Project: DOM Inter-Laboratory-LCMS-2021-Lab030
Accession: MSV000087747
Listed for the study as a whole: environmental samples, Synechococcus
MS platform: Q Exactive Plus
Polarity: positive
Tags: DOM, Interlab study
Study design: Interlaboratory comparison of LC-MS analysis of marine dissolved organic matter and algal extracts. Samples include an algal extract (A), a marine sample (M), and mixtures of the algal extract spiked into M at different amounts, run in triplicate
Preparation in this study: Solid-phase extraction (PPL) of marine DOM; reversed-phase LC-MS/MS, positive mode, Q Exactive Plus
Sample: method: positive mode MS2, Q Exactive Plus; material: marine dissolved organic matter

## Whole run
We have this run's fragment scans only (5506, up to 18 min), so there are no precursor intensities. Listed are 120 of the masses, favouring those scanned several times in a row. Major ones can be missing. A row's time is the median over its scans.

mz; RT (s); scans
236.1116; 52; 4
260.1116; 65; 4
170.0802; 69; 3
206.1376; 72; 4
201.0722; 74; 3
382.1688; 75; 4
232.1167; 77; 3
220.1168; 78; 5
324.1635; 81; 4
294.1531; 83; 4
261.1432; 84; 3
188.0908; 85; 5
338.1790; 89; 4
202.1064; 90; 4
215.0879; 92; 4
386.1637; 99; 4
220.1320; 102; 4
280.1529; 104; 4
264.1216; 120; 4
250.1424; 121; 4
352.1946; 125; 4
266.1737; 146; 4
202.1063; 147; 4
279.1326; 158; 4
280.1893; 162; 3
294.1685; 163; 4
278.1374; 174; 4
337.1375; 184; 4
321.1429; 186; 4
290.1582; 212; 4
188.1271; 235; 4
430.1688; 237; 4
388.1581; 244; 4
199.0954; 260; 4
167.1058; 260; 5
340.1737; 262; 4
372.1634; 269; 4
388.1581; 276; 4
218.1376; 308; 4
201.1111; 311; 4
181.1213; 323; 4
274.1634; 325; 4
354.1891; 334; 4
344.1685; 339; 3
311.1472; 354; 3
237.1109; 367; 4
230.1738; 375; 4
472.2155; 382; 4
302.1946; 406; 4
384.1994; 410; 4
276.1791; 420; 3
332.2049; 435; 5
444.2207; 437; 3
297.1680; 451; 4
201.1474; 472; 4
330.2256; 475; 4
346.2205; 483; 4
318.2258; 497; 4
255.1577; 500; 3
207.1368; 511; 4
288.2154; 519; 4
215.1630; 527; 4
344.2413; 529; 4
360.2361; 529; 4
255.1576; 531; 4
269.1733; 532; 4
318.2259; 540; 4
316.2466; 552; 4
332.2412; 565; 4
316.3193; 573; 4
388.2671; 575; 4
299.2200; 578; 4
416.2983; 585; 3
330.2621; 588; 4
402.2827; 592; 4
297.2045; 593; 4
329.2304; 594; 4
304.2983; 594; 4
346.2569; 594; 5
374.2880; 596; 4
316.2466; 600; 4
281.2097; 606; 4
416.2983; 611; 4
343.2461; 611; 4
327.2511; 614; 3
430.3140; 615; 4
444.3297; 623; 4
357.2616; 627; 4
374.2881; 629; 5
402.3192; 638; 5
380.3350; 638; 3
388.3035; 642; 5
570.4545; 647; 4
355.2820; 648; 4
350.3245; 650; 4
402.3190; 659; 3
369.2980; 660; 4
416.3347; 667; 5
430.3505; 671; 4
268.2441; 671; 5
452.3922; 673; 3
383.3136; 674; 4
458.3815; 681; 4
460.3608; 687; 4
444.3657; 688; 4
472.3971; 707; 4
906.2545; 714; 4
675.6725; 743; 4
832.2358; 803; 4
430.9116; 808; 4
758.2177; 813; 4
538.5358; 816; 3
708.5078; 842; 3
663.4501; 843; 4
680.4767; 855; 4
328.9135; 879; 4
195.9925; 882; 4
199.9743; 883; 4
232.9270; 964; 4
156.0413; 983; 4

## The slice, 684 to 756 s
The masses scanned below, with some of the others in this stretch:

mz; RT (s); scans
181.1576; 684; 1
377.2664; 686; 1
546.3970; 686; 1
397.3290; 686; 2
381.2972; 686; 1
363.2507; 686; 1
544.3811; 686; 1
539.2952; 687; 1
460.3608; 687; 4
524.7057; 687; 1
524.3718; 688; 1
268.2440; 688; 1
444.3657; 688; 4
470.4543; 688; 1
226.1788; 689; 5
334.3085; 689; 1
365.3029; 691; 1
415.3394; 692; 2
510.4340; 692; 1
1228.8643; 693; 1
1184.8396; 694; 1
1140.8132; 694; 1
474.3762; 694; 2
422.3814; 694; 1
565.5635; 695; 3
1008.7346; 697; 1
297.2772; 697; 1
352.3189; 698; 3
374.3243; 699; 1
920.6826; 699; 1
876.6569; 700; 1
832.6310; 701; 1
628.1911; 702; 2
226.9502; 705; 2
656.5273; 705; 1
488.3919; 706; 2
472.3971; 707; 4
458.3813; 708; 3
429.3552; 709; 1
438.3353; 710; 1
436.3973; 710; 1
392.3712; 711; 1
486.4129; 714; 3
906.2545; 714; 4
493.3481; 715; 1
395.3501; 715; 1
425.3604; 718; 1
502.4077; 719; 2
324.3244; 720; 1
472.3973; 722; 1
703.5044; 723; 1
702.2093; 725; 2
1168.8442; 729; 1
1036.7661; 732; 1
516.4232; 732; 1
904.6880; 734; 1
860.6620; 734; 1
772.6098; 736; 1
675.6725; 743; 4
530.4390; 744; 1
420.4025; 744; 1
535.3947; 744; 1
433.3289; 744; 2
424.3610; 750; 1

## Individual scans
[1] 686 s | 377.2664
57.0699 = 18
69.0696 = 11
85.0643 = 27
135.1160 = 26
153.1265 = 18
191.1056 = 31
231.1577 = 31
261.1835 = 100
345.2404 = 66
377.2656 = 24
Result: Assigned ions: 345.2404 C22H33O3+, 261.1835 C17H25O2+, 231.1577 C12H23O4+. The ion is C23H37O4+. (p = 0.98)

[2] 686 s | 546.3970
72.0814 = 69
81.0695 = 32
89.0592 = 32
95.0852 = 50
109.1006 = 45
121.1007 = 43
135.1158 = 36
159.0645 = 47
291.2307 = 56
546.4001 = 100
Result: Assigned product ions: 291.2307 C19H31O2+, 95.0852 C7H11+. Best ion formula, uncertain: C29H56NO8+. (p = 0.56)

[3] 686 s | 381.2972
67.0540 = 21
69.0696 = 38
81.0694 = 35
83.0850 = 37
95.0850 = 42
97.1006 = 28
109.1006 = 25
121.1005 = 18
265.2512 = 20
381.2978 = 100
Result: Peaks explained: 95.0850 C7H11+, 83.0850 C6H11+, 81.0694 C6H9+, 69.0696 C5H9+. The ion is C23H41O4+. (p = 1.00) Class: Glycerolipids.

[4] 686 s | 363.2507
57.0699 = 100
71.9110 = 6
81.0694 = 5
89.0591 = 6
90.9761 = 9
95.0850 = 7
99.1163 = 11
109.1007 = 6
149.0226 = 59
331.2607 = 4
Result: Assigned product ions: 149.0226 C8H5O3+, 99.1163 C7H15+, 95.0850 C7H11+, 57.0699 C4H9+. Tentatively Diheptyl phthalate, CCCCCCCOC(=O)c1ccccc1C(=O)OCCCCCCC or a related isomer (C22H34O4, [M+H]+). (p = 0.61) Class: Benzene and substituted derivatives.

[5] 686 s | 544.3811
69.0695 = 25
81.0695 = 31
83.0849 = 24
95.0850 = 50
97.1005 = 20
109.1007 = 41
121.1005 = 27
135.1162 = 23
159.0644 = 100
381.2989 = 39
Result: Assigned ions: 381.2989 C23H41O4+, 159.0644 C7H11O4+, 109.1007 C8H13+, 95.0850 C7H11+. Likely formula C29H50O8 ([M+NH4]+, ion C29H54NO8+). (p = 0.96) Class: Glycerolipids.

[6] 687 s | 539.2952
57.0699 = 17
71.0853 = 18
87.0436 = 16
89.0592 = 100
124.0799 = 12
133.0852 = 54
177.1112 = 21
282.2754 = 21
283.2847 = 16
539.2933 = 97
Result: Best ion formula, uncertain: C27H48KO8+. Another ion of the same compound would help confirm this. (p = 0.68)

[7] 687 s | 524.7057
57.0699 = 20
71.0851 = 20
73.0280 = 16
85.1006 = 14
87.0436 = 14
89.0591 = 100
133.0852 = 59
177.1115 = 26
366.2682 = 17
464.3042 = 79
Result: Low-mass fragments fit 133.0852 C6H13O3+, 89.0591 C4H9O2+, 73.0280 C3H5O2+, 71.0851 C5H11+, 57.0699 C4H9+. Possible markers: 133.0852 (polyethylene glycol unit), 89.0591 (polyethylene glycol unit). No confident formula. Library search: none.

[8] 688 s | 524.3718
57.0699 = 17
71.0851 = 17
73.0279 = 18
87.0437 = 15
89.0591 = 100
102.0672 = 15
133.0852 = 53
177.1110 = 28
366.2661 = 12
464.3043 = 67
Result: Low-mass fragments fit 133.0852 C6H13O3+, 89.0591 C4H9O2+, 73.0279 C3H5O2+, 71.0851 C5H11+, 57.0699 C4H9+. Possible markers: 133.0852 (polyethylene glycol unit), 89.0591 (polyethylene glycol unit). No confident formula. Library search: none.

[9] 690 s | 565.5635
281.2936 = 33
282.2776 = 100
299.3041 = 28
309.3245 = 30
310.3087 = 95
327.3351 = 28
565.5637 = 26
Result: Fragments: 310.3087 C20H40NO+, 282.2776 C18H36NO+, 281.2936 C18H37N2+. Likely N-[2-(hexadecanoylamino)ethyl]octadecanamide, CCCCCCCCCCCCCCCCCC(=O)NCCNC(=O)CCCCCCCCCCCCCCC or a close isomer (C36H72N2O2, [M+H]+). (p = 0.73)

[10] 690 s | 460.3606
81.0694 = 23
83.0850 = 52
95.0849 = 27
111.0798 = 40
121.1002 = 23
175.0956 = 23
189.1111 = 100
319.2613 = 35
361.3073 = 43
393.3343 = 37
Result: Likely formula C25H46O6 ([M+NH4]+, ion C25H50NO6+). This scan alone may not settle the call. (p = 0.89)

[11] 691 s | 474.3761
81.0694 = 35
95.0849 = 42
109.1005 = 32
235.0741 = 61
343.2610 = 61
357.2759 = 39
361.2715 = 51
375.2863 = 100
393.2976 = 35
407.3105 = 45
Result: Likely formula C26H48O6 ([M+NH4]+, ion C26H52NO6+). This scan alone may not settle the call. (p = 0.85)

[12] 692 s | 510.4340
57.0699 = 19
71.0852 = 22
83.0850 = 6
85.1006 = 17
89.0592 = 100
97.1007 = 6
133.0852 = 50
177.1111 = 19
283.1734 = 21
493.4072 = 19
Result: Mass differences fit NH3 to 493.4072. Fragment formulas: 283.1734 C12H27O7+, 71.0852 C5H11+, 57.0699 C4H9+. Tentatively CCCCCCCCCCCCCCCOCCOCCOCCOCCOCCOCCO or a related isomer (C27H56O7, [M+NH4]+). (p = 0.63) Class: Organooxygen compounds.

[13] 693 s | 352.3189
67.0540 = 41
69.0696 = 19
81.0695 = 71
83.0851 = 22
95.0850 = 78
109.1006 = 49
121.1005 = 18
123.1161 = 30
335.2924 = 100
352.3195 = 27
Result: Mass differences fit NH3 to 335.2924. Peaks explained: 335.2924 C22H39O2+, 123.1161 C9H15+, 109.1006 C8H13+, 95.0850 C7H11+, 81.0695 C6H9+, 67.0540 C5H7+. A weak lead: FA 22:3, C22H38O2, [M+NH4]+. (p = 0.51)

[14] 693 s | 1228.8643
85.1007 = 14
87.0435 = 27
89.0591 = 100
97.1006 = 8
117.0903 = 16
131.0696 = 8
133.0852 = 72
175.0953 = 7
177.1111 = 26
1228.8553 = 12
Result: Fragments: 133.0852 C6H13O3+, 89.0591 C4H9O2+, 87.0435 C4H7O2+. Likely formula C60H122O23 ([M+NH4]+, ion C60H126NO23+). (p = 0.75).
Chance of each structure for C60H122O23 [M+NH4]+:
  CCCCCCCCCCCCCCCCOCCOCCOCCOCCOCCOCCOCCOCCOCCOCCOCCOCCOCCOCCOCCOCCOCCOCCOCCOCCOCCOCCO (0.34)
  CCCCCCCCCCCCCCC(C)OCCOCCOCCOCCOCCOCCOCCOCCOCCOCCOCCOCCOCCOCCOCCOCCOCCOCCOCCOCCOCCOCCO (in silico) (0.03)
  none of these (0.63)

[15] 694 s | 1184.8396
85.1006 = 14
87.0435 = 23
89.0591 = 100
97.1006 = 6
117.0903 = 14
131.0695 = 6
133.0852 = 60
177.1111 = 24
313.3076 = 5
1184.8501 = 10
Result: Fragment formulas: 133.0852 C6H13O3+, 89.0591 C4H9O2+. Likely formula C58H118O22 ([M+NH4]+, ion C58H122NO22+). (p = 0.75).
Chance of each structure for C58H118O22 [M+NH4]+:
  CCCCCCCCCCCCCCCCOCCOCCOCCOCCOCCOCCOCCOCCOCCOCCOCCOCCOCCOCCOCCOCCOCCOCCOCCOCCOCCO (0.21)
  none of these (0.79)

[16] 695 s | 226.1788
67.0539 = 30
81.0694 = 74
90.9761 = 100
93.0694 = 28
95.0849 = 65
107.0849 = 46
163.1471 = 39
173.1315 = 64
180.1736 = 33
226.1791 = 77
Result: Mass differences fit CH2O2 to 180.1736. Peaks explained: 180.1736 C12H22N+, 173.1315 C13H17+, 163.1471 C12H19+, 107.0849 C8H11+, 95.0849 C7H11+, 81.0694 C6H9+. The ion is C13H24NO2+. (p = 1.00)

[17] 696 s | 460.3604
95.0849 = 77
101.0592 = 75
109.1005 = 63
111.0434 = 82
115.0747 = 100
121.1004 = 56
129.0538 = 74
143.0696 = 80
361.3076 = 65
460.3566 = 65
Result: Formula candidates: C25H50NO6+ 0.83. Assuming C25H50NO6+: fragments: 143.0696 C7H11O3+, 129.0538 C6H9O3+, 115.0747 C6H11O2+, 111.0434 C6H7O2+, 101.0592 C5H9O2+, 95.0849 C7H11+. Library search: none.

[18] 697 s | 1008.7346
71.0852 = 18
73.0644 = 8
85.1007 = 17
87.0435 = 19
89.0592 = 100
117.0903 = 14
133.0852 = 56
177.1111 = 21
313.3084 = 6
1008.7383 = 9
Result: Tentatively CCCCCCCCCCCCCCCCOCCOCCOCCOCCOCCOCCOCCOCCOCCOCCOCCOCCOCCOCCOCCOCCOCCO or a related isomer (C50H102O18, [M+NH4]+). (p = 0.56)

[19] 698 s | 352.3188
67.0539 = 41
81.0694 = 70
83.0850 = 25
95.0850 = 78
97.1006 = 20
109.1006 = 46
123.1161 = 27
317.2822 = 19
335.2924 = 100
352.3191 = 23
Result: Mass differences fit NH3 to 335.2924, H2O + NH3 to 317.2822. Assigned product ions: 335.2924 C22H39O2+, 123.1161 C9H15+, 109.1006 C8H13+, 95.0850 C7H11+, 81.0694 C6H9+, 67.0539 C5H7+. A weak lead: FA 22:3, C22H38O2, [M+NH4]+. (p = 0.54)

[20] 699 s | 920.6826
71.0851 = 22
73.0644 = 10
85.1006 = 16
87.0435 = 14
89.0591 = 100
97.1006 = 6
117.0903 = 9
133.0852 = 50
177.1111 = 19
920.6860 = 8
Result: Fragments: 177.1111 C8H17O4+, 133.0852 C6H13O3+, 89.0591 C4H9O2+, 87.0435 C4H7O2+, 85.1006 C6H13+, 71.0851 C5H11+. Tentatively CCCCCCCCCCCCCCCCOCCOCCOCCOCCOCCOCCOCCOCCOCCOCCOCCOCCOCCOCCOCCO or a related isomer (C46H94O16, [M+NH4]+). (p = 0.51).
Chance of each structure for C46H94O16 [M+NH4]+:
  CCCCCCCCCCCCCCCCOCCOCCOCCOCCOCCOCCOCCOCCOCCOCCOCCOCCOCCOCCOCCO (0.37)
  none of these (0.63)

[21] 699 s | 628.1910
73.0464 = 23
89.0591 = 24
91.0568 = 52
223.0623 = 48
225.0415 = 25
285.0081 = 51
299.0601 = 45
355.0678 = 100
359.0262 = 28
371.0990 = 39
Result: Reads as siloxane background ion. (p = 0.95)

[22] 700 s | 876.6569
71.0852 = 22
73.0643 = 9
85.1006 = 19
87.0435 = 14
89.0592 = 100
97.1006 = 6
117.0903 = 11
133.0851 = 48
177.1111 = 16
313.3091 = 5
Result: Fragments: 133.0851 C6H13O3+, 89.0592 C4H9O2+, 85.1006 C6H13+, 71.0852 C5H11+. Tentatively CCCCCCCCCCCCCCCCOCCOCCOCCOCCOCCOCCOCCOCCOCCOCCOCCOCCOCCOCCO or a related isomer (C44H90O15, [M+NH4]+). (p = 0.52).
Chance of each structure for C44H90O15 [M+NH4]+:
  CCCCCCCCCCCCCCCCOCCOCCOCCOCCOCCOCCOCCOCCOCCOCCOCCOCCOCCOCCO (0.43)
  none of these (0.57)

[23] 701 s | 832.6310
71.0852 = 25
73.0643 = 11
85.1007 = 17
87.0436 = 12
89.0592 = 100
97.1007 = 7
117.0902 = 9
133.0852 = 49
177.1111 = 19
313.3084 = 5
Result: Fragments: 177.1111 C8H17O4+, 133.0852 C6H13O3+, 89.0592 C4H9O2+, 87.0436 C4H7O2+, 85.1007 C6H13+, 71.0852 C5H11+. Tentatively CCCCCCCCCCCCCCCCOCCOCCOCCOCCOCCOCCOCCOCCOCCOCCOCCOCCOCCO or a related isomer (C42H86O14, [M+NH4]+). (p = 0.56) Class: Organooxygen compounds.

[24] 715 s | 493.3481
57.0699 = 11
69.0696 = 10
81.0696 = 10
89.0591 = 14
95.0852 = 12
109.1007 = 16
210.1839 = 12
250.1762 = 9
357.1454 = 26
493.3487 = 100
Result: Best ion formula, uncertain: C27H50NaO6+. Another ion of the same compound would help confirm this. (p = 0.74)

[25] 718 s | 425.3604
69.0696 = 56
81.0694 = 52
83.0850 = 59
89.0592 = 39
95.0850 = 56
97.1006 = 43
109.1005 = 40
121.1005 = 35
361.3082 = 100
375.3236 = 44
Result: Assigned product ions: 361.3082 C24H41O2+, 83.0850 C6H11+. Likely formula C26H48O4 ([M+H]+, ion C26H49O4+). (p = 0.82)

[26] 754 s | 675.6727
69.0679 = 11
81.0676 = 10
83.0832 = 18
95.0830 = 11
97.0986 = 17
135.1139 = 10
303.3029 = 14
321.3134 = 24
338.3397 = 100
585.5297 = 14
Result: A weak lead: FA 22:1 amide, C22H43NO, [2M+H]+. Another ion of the same compound would help confirm this. (p = 0.83)

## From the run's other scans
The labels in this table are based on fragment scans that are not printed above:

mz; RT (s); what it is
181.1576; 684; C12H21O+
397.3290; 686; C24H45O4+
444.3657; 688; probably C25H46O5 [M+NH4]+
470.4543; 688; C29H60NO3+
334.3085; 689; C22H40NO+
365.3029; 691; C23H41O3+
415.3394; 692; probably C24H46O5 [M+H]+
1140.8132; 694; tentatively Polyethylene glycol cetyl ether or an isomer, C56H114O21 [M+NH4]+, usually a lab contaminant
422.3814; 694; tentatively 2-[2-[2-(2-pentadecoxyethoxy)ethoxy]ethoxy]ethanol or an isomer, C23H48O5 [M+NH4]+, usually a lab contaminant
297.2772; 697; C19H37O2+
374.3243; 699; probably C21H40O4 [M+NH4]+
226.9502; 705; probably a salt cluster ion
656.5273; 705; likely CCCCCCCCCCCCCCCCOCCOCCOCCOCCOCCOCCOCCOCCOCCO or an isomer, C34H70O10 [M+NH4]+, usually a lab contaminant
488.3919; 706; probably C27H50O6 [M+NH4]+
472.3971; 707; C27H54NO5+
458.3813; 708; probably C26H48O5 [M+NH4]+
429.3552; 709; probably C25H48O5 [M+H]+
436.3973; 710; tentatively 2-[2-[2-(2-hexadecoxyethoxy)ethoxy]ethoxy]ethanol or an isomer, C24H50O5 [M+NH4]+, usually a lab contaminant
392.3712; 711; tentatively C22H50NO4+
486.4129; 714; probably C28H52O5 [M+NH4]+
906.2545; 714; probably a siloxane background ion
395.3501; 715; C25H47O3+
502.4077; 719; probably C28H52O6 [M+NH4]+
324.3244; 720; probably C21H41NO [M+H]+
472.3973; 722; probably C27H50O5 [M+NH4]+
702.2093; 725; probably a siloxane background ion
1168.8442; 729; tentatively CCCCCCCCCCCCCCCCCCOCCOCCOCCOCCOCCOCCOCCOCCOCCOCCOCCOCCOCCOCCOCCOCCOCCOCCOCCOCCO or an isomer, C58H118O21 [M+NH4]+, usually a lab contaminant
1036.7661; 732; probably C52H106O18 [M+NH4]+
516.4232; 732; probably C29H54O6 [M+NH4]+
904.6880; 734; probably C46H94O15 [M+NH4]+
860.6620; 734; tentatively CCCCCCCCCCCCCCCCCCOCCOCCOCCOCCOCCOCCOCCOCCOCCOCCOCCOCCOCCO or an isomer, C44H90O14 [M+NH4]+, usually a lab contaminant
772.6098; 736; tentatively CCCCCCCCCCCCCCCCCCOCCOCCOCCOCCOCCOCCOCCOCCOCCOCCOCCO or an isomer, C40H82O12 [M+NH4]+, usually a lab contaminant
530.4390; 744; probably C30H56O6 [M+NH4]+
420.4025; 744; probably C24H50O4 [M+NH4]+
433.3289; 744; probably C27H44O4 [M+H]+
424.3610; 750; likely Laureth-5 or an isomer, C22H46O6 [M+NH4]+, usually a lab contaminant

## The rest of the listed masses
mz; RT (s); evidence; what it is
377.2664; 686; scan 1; C23H37O4+
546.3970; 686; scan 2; tentatively C29H56NO8+
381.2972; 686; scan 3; C23H41O4+
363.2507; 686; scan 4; tentatively Diheptyl phthalate or an isomer, C22H34O4 [M+H]+, usually a lab contaminant
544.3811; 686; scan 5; probably C29H50O8 [M+NH4]+
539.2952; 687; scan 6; tentatively C27H48KO8+
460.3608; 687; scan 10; probably C25H46O6 [M+NH4]+
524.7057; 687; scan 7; unknown
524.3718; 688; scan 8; unknown
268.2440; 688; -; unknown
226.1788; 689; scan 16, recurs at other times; C13H24NO2+ (perhaps background, or a peak's tail)
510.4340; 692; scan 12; tentatively CCCCCCCCCCCCCCCOCCOCCOCCOCCOCCOCCO or an isomer, C27H56O7 [M+NH4]+, usually a lab contaminant
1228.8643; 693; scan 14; probably C60H122O23 [M+NH4]+
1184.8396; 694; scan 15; probably C58H118O22 [M+NH4]+
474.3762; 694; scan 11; probably C26H48O6 [M+NH4]+
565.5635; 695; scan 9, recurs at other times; likely N-[2-(hexadecanoylamino)ethyl]octadecanamide or an isomer, C36H72N2O2 [M+H]+, usually a lab contaminant (perhaps background, or a peak's tail)
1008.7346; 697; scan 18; tentatively CCCCCCCCCCCCCCCCOCCOCCOCCOCCOCCOCCOCCOCCOCCOCCOCCOCCOCCOCCOCCOCCOCCO or an isomer, C50H102O18 [M+NH4]+, usually a lab contaminant
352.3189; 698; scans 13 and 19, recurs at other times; tentatively FA 22:3, C22H38O2 [M+NH4]+ (perhaps background, or a peak's tail)
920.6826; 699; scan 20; tentatively CCCCCCCCCCCCCCCCOCCOCCOCCOCCOCCOCCOCCOCCOCCOCCOCCOCCOCCOCCOCCO or an isomer, C46H94O16 [M+NH4]+, usually a lab contaminant
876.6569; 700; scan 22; tentatively CCCCCCCCCCCCCCCCOCCOCCOCCOCCOCCOCCOCCOCCOCCOCCOCCOCCOCCOCCO or an isomer, C44H90O15 [M+NH4]+, usually a lab contaminant
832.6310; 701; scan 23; tentatively CCCCCCCCCCCCCCCCOCCOCCOCCOCCOCCOCCOCCOCCOCCOCCOCCOCCOCCO or an isomer, C42H86O14 [M+NH4]+, usually a lab contaminant
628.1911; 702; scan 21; probably a siloxane background ion
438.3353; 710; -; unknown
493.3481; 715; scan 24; tentatively C27H50NaO6+
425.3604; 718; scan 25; probably C26H48O4 [M+H]+
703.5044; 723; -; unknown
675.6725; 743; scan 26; tentatively FA 22:1 amide, C22H43NO [2M+H]+, usually a lab contaminant
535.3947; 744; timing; probably [M+Na]+ of the molecule that gives 530.4390 (C30H56O6)

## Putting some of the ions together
- At 744 s, 2 masses probably come from one molecule, C30H56O6: 530.4390 [M+NH4]+ and 535.3947 [M+Na]+.